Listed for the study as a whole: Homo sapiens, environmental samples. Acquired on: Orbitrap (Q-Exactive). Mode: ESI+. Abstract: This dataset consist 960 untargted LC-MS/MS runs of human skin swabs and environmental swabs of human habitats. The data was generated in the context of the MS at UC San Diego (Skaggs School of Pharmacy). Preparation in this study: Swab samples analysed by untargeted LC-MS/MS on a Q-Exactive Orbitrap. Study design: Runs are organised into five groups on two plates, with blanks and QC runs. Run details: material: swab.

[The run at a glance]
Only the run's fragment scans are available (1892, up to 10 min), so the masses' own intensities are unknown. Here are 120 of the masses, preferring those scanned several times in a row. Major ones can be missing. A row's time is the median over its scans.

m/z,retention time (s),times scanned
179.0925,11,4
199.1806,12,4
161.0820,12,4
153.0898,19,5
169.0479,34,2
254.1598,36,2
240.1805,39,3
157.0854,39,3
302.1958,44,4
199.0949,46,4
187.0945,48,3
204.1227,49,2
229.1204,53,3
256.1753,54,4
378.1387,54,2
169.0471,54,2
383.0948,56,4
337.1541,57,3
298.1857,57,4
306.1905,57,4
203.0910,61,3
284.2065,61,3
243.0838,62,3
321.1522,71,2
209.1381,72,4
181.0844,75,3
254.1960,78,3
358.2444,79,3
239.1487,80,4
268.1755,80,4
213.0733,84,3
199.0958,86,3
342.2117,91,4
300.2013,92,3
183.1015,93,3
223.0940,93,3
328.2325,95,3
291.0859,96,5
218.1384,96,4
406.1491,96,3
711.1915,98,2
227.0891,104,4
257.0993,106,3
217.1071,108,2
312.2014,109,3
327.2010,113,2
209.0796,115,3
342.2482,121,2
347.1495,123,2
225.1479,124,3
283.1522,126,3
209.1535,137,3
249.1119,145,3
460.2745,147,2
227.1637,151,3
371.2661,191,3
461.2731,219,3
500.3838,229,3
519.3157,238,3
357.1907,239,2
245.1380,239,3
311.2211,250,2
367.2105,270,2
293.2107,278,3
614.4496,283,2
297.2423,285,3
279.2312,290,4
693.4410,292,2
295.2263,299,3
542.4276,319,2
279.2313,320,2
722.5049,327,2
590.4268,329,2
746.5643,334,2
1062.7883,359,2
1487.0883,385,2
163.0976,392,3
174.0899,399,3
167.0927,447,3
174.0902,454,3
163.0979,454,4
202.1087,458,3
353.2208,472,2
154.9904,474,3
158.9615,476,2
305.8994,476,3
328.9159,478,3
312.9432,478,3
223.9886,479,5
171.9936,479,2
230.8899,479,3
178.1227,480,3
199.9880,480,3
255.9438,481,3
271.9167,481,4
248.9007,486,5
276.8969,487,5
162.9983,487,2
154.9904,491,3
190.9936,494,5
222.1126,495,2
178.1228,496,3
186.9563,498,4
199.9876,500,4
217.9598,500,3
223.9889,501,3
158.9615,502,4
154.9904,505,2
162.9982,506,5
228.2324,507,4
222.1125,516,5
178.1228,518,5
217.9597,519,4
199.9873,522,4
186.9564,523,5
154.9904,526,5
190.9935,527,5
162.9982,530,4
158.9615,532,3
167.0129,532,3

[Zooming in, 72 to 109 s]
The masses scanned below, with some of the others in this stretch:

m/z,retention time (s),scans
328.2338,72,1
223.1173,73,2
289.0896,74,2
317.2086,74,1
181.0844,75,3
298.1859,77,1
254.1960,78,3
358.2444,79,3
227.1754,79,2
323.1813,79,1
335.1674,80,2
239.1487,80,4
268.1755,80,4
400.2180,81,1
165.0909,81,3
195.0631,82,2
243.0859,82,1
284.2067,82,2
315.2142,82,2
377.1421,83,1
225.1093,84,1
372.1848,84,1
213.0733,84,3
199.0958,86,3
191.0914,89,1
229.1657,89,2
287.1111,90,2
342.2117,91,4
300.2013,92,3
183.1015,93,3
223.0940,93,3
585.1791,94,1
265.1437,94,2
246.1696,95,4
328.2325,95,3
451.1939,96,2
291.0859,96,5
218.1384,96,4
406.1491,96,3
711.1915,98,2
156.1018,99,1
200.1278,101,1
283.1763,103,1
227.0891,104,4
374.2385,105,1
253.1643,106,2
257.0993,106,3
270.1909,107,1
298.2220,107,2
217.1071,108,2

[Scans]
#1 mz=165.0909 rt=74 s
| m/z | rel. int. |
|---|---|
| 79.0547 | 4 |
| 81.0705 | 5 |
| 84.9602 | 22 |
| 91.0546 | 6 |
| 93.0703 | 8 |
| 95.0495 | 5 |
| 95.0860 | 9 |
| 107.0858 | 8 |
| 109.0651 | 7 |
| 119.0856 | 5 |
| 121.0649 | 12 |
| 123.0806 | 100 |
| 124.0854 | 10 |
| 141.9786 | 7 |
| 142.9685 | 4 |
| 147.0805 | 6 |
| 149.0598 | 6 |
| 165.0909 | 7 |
Likely formula C10H12O2 ([M+H]+, ion C10H13O2+). (p = 0.83).
Assigned peaks: 165.0909: C10H13O2+ (precursor); 149.0598: C9H9O2+ loss of CH4; 147.0805: C10H11O+ loss of H2O; 123.0806: C8H11O+ loss of C2H2O; 121.0649: C8H9O+ loss of C2H4O; 119.0856: C9H11+ loss of CH2O2; 109.0651: C7H9O+ loss of C3H4O; 107.0858: C8H11+ loss of C2H2O2; 95.0860: C7H11+ loss of C3H2O2; 95.0495: C6H7O+ loss of C4H6O; 93.0703: C7H9+ loss of C3H4O2; 91.0546: C7H7+ loss of C3H6O2; 81.0705: C6H9+ loss of C4H4O2; 79.0547: C6H7+ loss of C4H6O2

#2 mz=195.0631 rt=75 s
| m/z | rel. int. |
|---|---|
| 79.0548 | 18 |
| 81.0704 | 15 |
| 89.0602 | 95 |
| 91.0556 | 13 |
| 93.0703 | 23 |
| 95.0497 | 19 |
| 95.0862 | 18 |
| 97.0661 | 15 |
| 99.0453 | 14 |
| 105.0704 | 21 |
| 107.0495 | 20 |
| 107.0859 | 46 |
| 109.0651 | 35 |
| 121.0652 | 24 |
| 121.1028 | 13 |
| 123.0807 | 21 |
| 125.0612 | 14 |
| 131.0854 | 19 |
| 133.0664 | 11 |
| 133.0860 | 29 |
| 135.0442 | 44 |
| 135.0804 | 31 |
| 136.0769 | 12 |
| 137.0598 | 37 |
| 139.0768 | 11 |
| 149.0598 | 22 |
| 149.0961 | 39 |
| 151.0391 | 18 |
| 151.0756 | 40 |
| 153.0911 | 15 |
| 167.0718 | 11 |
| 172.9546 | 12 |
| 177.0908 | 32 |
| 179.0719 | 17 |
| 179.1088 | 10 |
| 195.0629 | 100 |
Ion formula probably C8H12NaO4+. This scan alone may not settle the call. (p = 0.77).
Assigned peaks: 195.0629: C8H12NaO4+ (precursor); 137.0598: C8H9O2+; 135.0442: C8H7O2+; 121.0652: C8H9O+; 109.0651: C7H9O+ loss of CH3NaO3; 107.0495: C7H7O+; 95.0497: C6H7O+ loss of C2H5NaO3; 93.0703: C7H9+ loss of CH3NaO4; 89.0602: C4H9O2+ loss of C4H3NaO2; 81.0704: C6H9+ loss of C2H3NaO4; 79.0548: C6H7+ loss of C2H5NaO4

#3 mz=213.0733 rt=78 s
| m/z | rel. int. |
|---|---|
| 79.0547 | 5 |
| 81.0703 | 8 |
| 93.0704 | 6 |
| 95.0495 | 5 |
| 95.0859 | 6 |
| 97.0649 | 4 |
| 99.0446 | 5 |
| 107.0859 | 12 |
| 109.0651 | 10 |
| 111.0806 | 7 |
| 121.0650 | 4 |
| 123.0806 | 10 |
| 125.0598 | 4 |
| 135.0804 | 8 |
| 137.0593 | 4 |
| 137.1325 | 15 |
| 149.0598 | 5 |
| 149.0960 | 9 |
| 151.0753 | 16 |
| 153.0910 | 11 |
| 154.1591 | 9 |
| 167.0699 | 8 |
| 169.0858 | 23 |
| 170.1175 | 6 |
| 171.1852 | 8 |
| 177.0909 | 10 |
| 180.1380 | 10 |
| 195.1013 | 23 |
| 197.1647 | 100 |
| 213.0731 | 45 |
Ion formula probably C8H14NaO5+. This ion alone may not settle the call. Much of the strong signal is not assigned to this ion.

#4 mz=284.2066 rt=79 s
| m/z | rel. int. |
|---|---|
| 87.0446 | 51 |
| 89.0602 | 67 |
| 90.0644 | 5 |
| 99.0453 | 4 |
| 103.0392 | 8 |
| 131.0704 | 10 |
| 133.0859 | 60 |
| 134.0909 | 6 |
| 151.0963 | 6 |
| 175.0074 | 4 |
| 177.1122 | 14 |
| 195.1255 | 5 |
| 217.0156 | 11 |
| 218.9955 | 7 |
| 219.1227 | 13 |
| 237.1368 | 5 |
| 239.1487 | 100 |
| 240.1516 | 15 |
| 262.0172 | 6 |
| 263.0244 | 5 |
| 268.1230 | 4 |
Ion formula probably C12H30NO6+. (p = 0.63).
Assigned peaks: 239.1487: C10H23O6+ loss of C2H7N; 151.0963: C6H15O4+ loss of C6H15NO2; 131.0704: C6H11O3+; 103.0392: C4H7O3+; 89.0602: C4H9O2+; 87.0446: C4H7O2+
Possible structures for C12H26O6 [M+NH4]+ (probability): 3,6,9,12,15-Pentaoxaheptadecan-1-ol, CCOCCOCCOCCOCCOCCO (0.18); CCOC(COCCOCCOCCO)OCC (in silico) (0.03); other (0.79)

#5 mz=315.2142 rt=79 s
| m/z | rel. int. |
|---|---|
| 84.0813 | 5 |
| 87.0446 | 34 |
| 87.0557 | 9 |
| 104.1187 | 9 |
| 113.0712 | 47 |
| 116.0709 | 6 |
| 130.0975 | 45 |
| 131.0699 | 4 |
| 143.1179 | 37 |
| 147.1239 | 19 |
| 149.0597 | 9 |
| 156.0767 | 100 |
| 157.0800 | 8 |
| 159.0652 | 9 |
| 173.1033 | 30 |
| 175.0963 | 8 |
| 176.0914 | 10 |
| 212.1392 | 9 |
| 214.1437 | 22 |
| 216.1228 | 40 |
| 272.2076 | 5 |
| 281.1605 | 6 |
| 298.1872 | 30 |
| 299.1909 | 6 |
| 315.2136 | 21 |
Ranked ion formulas (unconfirmed): C13H27N6O3+, score 0.62. Top candidate: [M+H]+ of C13H26N6O3. Under C13H27N6O3+: peaks explained: 298.1872 C13H24N5O3+, 272.2076 C12H26N5O2+, 212.1392 C10H18N3O2+, 173.1033 C6H13N4O2+, 156.0767 C6H10N3O2+, 149.0597 C9H9O2+, 147.1239 C5H15N4O+, 143.1179 C7H15N2O+, 131.0699 C6H11O3+, 130.0975 C5H12N3O+, 116.0709 C5H10NO2+, 113.0712 C5H9N2O+, 104.1187 C4H14N3+, 87.0557 C3H7N2O+, 87.0446 C4H7O2+, 84.0813 C5H10N+. Precursor loses NH3 to 298.1872.

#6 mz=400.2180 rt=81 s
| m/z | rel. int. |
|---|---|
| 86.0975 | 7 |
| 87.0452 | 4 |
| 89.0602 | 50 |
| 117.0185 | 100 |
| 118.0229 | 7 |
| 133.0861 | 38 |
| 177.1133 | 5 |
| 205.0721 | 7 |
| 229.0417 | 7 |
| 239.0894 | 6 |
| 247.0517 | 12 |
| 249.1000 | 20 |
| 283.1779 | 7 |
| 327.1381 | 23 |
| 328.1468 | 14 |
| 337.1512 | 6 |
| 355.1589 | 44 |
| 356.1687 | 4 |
Likely formula C16H30O10 ([M+NH4]+, ion C16H34NO10+). (p = 0.76).
Assigned peaks: 355.1589: C14H27O10+ loss of C2H7N; 337.1512: C14H25O9+; 117.0185: C4H5O4+; 89.0602: C4H9O2+; 87.0452: C4H7O2+
Possible structures for C16H30O10 [M+NH4]+ (probability): CCOCCOCCOCCOC(=O)C(=O)OCCOCCOCCO (in silico) (0.09); CCOC(=O)C(=O)OCCOCCOCCOCCOCCOCCO (in silico) (0.04); CCOCCOCCOCCOCCOCCOCCOC(=O)C(=O)O (in silico) (0.04); other (0.83)

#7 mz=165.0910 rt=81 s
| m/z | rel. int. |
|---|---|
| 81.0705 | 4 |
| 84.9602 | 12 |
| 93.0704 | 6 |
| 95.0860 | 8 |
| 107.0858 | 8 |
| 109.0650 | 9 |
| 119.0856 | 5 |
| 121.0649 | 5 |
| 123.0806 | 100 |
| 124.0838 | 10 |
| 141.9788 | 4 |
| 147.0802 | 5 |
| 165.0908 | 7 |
Likely formula C10H12O2 ([M+H]+, ion C10H13O2+). (p = 0.83).
Assigned peaks: 165.0908: C10H13O2+ (precursor); 147.0802: C10H11O+ loss of H2O; 123.0806: C8H11O+ loss of C2H2O; 121.0649: C8H9O+ loss of C2H4O; 119.0856: C9H11+ loss of CH2O2; 109.0650: C7H9O+ loss of C3H4O; 107.0858: C8H11+ loss of C2H2O2; 95.0860: C7H11+ loss of C3H2O2; 93.0704: C7H9+ loss of C3H4O2; 81.0705: C6H9+ loss of C4H4O2

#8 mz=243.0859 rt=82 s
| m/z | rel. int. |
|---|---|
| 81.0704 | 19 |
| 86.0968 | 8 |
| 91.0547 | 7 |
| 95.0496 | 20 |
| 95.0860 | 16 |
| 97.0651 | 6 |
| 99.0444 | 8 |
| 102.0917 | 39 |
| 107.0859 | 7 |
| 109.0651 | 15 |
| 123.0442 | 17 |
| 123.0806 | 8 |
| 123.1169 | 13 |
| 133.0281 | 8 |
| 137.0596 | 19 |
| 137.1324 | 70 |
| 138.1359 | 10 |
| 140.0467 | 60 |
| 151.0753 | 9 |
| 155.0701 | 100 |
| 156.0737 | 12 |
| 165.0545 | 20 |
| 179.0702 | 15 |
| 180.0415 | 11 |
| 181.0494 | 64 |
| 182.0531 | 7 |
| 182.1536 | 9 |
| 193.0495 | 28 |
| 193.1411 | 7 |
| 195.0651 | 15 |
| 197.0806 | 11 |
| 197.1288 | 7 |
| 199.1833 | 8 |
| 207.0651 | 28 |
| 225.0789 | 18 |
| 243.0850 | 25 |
Tentatively 2,3-dihydroxy-1-(4-hydroxy-3,5-dimethoxyphenyl)propan-1-one, COc1cc(C(=O)C(O)CO)cc(OC)c1O (C11H14O6, [M+H]+). (p = 0.58).
Assigned peaks: 243.0850: C11H15O6+ (precursor); 207.0651: C11H11O4+ loss of 2 H2O; 197.0806: C10H13O4+ loss of CH2O2; 195.0651: C10H11O4+ loss of CH4O2; 193.0495: C10H9O4+; 181.0494: C9H9O4+ loss of C2H6O2; 180.0415: C9H8O4+•; 179.0702: C10H11O3+ loss of CH2O2 + H2O; 165.0545: C9H9O3+ loss of C2H6O3; 155.0701: C8H11O3+ loss of C3H4O3; 151.0753: C9H11O2+ loss of C2H4O4; 140.0467: C7H8O3+•; 137.0596: C8H9O2+ loss of C3H6O4; 133.0281: C8H5O2+; 123.0806: C8H11O+ loss of C3H4O5; 123.0442: C7H7O2+ loss of C4H8O4; 109.0651: C7H9O+ loss of C4H6O5; 107.0859: C8H11+ loss of C3H4O6; 99.0444: C5H7O2+ loss of C6H8O4; 97.0651: C6H9O+ loss of C5H6O5; 95.0860: C7H11+ loss of C4H4O6; 95.0496: C6H7O+ loss of C5H8O5; 91.0547: C7H7+ loss of C4H8O6; 81.0704: C6H9+ loss of C5H6O6
Possible structures for C11H14O6 [M+H]+ (probability): 2,3-dihydroxy-1-(4-hydroxy-3,5-dimethoxyphenyl)propan-1-one, COc1cc(C(=O)C(O)CO)cc(OC)c1O (0.58); methyl 2-hydroxy-2-(4-hydroxy-3,5-dimethoxyphenyl)acetate, COC(=O)C(O)c1cc(OC)c(O)c(OC)c1 (0.03); other (0.39)

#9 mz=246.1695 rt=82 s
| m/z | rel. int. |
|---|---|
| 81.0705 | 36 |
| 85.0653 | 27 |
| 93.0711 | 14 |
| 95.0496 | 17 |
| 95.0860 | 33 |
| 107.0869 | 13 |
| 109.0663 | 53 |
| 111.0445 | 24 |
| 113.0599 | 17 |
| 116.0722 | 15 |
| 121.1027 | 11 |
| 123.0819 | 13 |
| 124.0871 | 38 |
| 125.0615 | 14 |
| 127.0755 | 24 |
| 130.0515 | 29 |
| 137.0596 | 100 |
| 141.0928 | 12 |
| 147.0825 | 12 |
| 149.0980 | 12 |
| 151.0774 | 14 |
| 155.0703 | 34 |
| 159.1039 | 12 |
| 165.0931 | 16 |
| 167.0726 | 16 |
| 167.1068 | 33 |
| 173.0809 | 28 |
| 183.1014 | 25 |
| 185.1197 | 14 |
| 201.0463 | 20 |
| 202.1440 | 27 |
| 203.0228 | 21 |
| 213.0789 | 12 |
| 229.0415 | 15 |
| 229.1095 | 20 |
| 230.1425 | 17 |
Ion formula probably C12H24NO4+.

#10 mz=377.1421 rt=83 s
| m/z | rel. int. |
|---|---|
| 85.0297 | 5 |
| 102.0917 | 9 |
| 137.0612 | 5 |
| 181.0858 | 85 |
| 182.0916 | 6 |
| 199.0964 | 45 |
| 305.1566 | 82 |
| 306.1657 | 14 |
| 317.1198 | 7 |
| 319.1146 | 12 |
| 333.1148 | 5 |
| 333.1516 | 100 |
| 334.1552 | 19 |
Likely formula C14H26O10 ([M+Na]+, ion C14H26NaO10+). This ion alone may not settle the call. (p = 0.83).
Assigned peaks: 333.1516: C13H26NaO8+ loss of CO2; 333.1148: C12H22NaO9+ loss of C2H4O; 317.1198: C12H22NaO8+ loss of C2H4O2; 305.1566: C12H26NaO7+ loss of C2O3; 199.0964: C10H15O4+; 181.0858: C10H13O3+

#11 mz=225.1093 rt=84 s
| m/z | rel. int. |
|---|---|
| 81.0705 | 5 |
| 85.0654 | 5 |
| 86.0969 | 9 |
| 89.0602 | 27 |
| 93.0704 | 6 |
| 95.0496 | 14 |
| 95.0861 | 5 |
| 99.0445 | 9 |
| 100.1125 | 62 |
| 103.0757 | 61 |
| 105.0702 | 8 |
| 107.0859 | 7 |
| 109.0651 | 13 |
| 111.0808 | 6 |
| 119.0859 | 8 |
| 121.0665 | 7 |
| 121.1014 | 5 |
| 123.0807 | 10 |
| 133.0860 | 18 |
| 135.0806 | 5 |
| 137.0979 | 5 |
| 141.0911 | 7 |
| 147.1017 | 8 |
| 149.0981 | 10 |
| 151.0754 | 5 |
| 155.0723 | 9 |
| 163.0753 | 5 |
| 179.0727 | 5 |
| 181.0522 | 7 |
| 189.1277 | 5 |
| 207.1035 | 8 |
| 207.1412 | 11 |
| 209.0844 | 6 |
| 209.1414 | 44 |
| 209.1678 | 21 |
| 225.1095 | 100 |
By mass alone: 147.1017 C7H15O3+, 141.0911 C8H13O2+, 111.0808 C7H11O+, 103.0757 C5H11O2+, 99.0445 C5H7O2+, 95.0861 C7H11+, 89.0602 C4H9O2+, 85.0654 C5H9O+, 81.0705 C6H9+.

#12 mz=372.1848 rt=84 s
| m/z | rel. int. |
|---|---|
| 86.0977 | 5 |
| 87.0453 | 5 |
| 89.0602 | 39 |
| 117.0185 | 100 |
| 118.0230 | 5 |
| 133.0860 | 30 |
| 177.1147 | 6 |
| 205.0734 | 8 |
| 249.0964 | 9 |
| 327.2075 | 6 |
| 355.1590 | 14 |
Likely formula C14H26O10 ([M+NH4]+, ion C14H30NO10+). (p = 0.88).
Assigned peaks: 355.1590: C14H27O10+ loss of NH3; 117.0185: C4H5O4+; 89.0602: C4H9O2+
Possible structures for C14H26O10 [M+NH4]+ (probability): O=C(O)C(=O)OCCOCCOCCOCCOCCOCCO (in silico) (0.22); other (0.78)

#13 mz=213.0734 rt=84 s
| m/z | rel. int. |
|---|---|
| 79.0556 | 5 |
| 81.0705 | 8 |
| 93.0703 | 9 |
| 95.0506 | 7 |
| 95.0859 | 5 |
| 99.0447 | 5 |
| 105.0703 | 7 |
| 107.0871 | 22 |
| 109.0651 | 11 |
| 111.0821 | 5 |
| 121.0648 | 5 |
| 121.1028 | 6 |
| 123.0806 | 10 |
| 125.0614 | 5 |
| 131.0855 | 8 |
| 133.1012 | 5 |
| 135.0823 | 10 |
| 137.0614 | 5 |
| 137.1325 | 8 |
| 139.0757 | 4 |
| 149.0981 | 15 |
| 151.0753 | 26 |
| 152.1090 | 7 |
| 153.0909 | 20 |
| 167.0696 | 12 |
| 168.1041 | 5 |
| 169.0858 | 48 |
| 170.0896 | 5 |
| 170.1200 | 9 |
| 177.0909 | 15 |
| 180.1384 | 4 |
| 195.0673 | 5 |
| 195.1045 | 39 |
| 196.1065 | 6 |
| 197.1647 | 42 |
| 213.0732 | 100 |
Ion formula probably C8H14NaO5+. This ion alone may not settle the call.

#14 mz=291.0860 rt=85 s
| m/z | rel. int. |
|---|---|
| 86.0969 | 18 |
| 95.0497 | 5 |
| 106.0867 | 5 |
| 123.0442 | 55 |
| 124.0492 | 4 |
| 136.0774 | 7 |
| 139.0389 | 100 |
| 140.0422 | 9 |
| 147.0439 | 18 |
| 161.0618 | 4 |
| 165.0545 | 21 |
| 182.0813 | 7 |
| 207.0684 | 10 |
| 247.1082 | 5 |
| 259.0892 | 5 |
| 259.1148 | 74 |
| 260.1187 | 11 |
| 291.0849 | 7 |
By mass alone: 123.0442 C7H7O2+, 106.0867 C4H12NO2+, 86.0969 C5H12N+.

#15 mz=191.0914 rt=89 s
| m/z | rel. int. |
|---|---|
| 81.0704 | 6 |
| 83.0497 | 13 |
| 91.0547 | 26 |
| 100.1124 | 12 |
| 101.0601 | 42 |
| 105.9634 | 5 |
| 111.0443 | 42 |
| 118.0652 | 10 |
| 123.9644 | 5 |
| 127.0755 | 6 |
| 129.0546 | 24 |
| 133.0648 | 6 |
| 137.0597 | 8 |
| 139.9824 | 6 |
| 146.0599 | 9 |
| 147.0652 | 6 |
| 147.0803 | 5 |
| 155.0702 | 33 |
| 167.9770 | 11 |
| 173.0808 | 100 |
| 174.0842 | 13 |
Ion formula C8H15O5+; adduct and structure open. (p = 1.00).
Assigned peaks: 173.0808: C8H13O4+ loss of H2O; 155.0702: C8H11O3+ loss of 2 H2O; 147.0652: C6H11O4+ loss of C2H4O; 137.0597: C8H9O2+ loss of 3 H2O; 129.0546: C6H9O3+ loss of C2H6O2; 127.0755: C7H11O2+ loss of CH2O2 + H2O; 111.0443: C6H7O2+; 101.0601: C5H9O2+ loss of C3H6O3; 91.0547: C7H7+; 83.0497: C5H7O+ loss of C3H8O4; 81.0704: C6H9+ loss of C2H6O5

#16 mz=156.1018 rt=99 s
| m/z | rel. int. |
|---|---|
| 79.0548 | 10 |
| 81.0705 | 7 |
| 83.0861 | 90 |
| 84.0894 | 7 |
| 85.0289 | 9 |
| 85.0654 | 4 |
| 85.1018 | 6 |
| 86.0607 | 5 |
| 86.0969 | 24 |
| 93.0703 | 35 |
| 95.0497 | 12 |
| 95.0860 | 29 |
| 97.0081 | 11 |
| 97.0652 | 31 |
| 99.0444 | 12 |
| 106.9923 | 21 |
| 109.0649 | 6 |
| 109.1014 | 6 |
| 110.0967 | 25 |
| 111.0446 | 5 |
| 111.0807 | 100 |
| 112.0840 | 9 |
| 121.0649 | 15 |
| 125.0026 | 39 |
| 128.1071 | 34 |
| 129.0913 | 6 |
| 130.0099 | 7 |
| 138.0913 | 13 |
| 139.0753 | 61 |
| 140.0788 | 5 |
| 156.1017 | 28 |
Ion formula C8H14NO2+; adduct and structure open. (p = 1.00).
Assigned peaks: 156.1017: C8H14NO2+ (precursor); 139.0753: C8H11O2+ loss of NH3; 138.0913: C8H12NO+ loss of H2O; 129.0913: C7H13O2+ loss of HCN; 128.1071: C7H14NO+ loss of CO; 121.0649: C8H9O+ loss of H2O + NH3; 111.0807: C7H11O+ loss of CH3NO; 111.0446: C6H7O2+ loss of C2H7N; 110.0967: C7H12N+ loss of CH2O2; 109.0649: C7H9O+ loss of CH5NO; 99.0444: C5H7O2+ loss of C3H7N; 97.0652: C6H9O+ loss of C2H5NO; 95.0860: C7H11+ loss of CH3NO2; 95.0497: C6H7O+ loss of C2H7NO; 93.0703: C7H9+ loss of CH5NO2; 86.0969: C5H12N+ loss of C3H2O2; 86.0607: C4H8NO+ loss of C4H6O; 85.1018: C6H13+ loss of C2HNO2; 85.0654: C5H9O+ loss of C3H5NO; 85.0289: C4H5O2+ loss of C4H9N; 83.0861: C6H11+ loss of C2H3NO2; 81.0705: C6H9+ loss of C2H5NO2; 79.0548: C6H7+ loss of C2H7NO2

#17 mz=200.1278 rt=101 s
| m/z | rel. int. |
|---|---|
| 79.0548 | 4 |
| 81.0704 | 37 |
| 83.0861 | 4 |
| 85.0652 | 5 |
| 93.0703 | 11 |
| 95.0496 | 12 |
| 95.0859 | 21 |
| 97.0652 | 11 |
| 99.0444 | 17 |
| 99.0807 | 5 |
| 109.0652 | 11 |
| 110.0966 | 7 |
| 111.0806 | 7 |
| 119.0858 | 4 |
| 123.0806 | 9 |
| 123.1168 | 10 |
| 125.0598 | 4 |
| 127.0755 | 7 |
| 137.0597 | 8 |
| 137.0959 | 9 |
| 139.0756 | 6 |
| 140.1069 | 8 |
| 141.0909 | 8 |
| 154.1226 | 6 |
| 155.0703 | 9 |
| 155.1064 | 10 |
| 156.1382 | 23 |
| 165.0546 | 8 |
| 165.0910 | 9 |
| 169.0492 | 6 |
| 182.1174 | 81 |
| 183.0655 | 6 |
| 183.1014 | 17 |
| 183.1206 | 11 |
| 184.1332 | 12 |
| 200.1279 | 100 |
Ion formula C10H18NO3+; adduct and structure open. (p = 1.00).
Assigned peaks: 200.1279: C10H18NO3+ (precursor); 183.1014: C10H15O3+ loss of NH3; 182.1174: C10H16NO2+ loss of H2O; 165.0910: C10H13O2+ loss of H2O + NH3; 156.1382: C9H18NO+ loss of CO2; 155.1064: C9H15O2+ loss of CH3NO; 155.0703: C8H11O3+ loss of C2H7N; 154.1226: C9H16NO+ loss of CH2O2; 141.0909: C8H13O2+ loss of C2H5NO; 139.0756: C8H11O2+ loss of C2H7NO; 137.0959: C9H13O+ loss of CH5NO2; 137.0597: C8H9O2+; 127.0755: C7H11O2+ loss of C3H7NO; 125.0598: C7H9O2+ loss of C3H9NO; 123.1168: C9H15+ loss of CH3NO3; 123.0806: C8H11O+ loss of C2H7NO2; 119.0858: C9H11+; 111.0806: C7H11O+ loss of C3H7NO2; 109.0652: C7H9O+ loss of C3H9NO2; 99.0807: C6H11O+ loss of C4H7NO2; 99.0444: C5H7O2+ loss of C5H11NO; 97.0652: C6H9O+ loss of C4H9NO2; 95.0859: C7H11+ loss of C3H7NO3; 95.0496: C6H7O+ loss of C4H11NO2; 93.0703: C7H9+ loss of C3H9NO3; 85.0652: C5H9O+ loss of C5H9NO2; 83.0861: C6H11+ loss of C4H7NO3; 81.0704: C6H9+ loss of C4H9NO3; 79.0548: C6H7+ loss of C4H11NO3

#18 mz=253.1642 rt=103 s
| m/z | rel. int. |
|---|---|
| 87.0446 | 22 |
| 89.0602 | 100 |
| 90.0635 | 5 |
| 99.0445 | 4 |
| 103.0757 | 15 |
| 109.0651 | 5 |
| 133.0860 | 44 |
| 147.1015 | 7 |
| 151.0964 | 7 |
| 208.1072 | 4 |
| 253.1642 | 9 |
Ion formula C11H25O6+; adduct and structure open. (p = 1.00).
Assigned peaks: 253.1642: C11H25O6+ (precursor); 151.0964: C6H15O4+ loss of C5H10O2; 147.1015: C7H15O3+ loss of C4H10O3; 109.0651: C7H9O+; 103.0757: C5H11O2+ loss of C6H14O4; 99.0445: C5H7O2+; 89.0602: C4H9O2+ loss of C7H16O4; 87.0446: C4H7O2+

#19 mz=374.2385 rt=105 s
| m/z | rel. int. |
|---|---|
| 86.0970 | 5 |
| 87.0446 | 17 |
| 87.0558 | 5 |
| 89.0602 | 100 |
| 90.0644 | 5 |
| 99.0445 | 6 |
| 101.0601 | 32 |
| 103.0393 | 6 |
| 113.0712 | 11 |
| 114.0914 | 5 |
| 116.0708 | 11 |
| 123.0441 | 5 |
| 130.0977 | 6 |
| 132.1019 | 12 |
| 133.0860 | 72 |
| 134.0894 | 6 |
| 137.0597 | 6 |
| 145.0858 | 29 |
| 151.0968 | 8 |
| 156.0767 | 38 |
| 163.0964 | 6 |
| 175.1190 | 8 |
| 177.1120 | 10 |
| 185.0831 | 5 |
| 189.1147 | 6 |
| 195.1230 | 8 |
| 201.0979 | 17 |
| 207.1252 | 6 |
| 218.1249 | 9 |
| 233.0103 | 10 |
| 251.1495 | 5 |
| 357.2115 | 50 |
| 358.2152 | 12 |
Likely formula C15H32O9 ([M+NH4]+, ion C15H36NO9+). (p = 0.96).
Assigned peaks: 357.2115: C15H33O9+ loss of NH3; 195.1230: C8H19O5+ loss of C7H17NO4; 163.0964: C7H15O4+; 151.0968: C6H15O4+; 145.0858: C7H13O3+; 137.0597: C8H9O2+; 123.0441: C7H7O2+; 103.0393: C4H7O3+; 101.0601: C5H9O2+; 99.0445: C5H7O2+; 89.0602: C4H9O2+; 87.0446: C4H7O2+
Possible structures for C15H32O9 [M+NH4]+ (probability): 1,3-bis[2-[2-(2-hydroxyethoxy)ethoxy]ethoxy]propan-2-ol, OCCOCCOCCOCC(O)COCCOCCOCCO (0.10); OCCOCCOCCOCCOCC(O)COCCOCCO (in silico) (0.05); other (0.85)

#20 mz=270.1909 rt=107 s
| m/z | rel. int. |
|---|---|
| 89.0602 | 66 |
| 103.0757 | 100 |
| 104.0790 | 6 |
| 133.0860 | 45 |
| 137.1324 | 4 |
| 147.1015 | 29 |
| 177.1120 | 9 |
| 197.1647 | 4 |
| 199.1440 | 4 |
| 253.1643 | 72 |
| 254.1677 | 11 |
C11H24O6, seen as [M+NH4]+; assigned to 2,5,8,11,14-Pentaoxahexadecan-16-ol, COCCOCCOCCOCCOCCO. (p = 0.94).
Assigned peaks: 253.1643: C11H25O6+ loss of NH3; 147.1015: C7H15O3+ from *CCOCCOCCOC; 137.1324: C10H17+; 103.0757: C5H11O2+ from *CCOCCOC; 89.0602: C4H9O2+
Possible structures for C11H24O6 [M+NH4]+ (probability): 2,5,8,11,14-Pentaoxahexadecan-16-ol, COCCOCCOCCOCCOCCO (0.94); other (0.06)

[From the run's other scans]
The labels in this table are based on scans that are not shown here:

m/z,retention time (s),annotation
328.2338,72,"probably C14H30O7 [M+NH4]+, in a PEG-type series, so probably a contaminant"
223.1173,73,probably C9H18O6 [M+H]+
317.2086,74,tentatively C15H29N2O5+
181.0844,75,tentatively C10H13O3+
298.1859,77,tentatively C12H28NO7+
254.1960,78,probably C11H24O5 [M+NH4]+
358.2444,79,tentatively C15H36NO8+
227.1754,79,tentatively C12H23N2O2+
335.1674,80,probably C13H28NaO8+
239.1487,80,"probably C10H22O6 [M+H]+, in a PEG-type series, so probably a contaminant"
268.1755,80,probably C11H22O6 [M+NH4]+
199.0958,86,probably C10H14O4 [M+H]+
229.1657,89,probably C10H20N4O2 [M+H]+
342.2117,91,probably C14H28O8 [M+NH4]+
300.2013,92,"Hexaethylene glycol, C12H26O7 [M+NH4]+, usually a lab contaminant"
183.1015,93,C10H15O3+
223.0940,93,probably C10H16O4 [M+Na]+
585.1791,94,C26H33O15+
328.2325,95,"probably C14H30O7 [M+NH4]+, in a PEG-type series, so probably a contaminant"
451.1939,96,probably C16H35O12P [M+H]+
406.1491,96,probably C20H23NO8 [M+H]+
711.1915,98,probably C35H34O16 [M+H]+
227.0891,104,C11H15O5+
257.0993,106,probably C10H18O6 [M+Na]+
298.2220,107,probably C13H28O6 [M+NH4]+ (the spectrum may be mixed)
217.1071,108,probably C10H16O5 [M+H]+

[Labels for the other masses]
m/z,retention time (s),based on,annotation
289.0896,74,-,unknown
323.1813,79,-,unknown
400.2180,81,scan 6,probably C16H30O10 [M+NH4]+
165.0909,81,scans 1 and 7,probably C10H12O2 [M+H]+
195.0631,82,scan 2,tentatively C8H12NaO4+
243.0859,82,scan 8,"tentatively 2,3-dihydroxy-1-(4-hydroxy-3,5-dimethoxyphenyl)propan-1-one, C11H14O6 [M+H]+"
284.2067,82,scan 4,"tentatively C12H30NO6+, in a PEG-type series, so probably a contaminant"
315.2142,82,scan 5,unknown
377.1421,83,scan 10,probably C14H26O10 [M+Na]+
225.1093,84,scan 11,unknown
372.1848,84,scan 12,probably C14H26O10 [M+NH4]+
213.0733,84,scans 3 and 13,tentatively C8H14NaO5+ (the spectrum may be mixed)
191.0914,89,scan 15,C8H15O5+
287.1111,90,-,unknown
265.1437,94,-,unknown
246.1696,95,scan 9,tentatively C12H24NO4+
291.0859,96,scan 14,unknown
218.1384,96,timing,probably [M+NH4]+ of the molecule that gives 223.0940 (C10H16O4)
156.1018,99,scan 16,C8H14NO2+
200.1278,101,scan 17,C10H18NO3+
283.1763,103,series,"likely a PEG-type polymer or detergent, in a series 44.026 Da apart in neutral mass"
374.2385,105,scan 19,"probably C15H32O9 [M+NH4]+, in a PEG-type series, so probably a contaminant"
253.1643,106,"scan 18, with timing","probably [M+H]+ of the molecule that gives 270.1909 (2,5,8,11,14-Pentaoxahexadecan-16-ol), usually a lab contaminant"
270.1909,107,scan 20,"2,5,8,11,14-Pentaoxahexadecan-16-ol, C11H24O6 [M+NH4]+, usually a lab contaminant"

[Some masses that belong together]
- At 93 s, 2 masses probably come from one molecule, C10H16O4: 223.0940 [M+Na]+ and 218.1384 [M+NH4]+.
- At 107 s, 2 masses probably come from one molecule, 2,5,8,11,14-Pentaoxahexadecan-16-ol (C11H24O6), usually a lab contaminant: 270.1909 [M+NH4]+ and 253.1643 [M+H]+.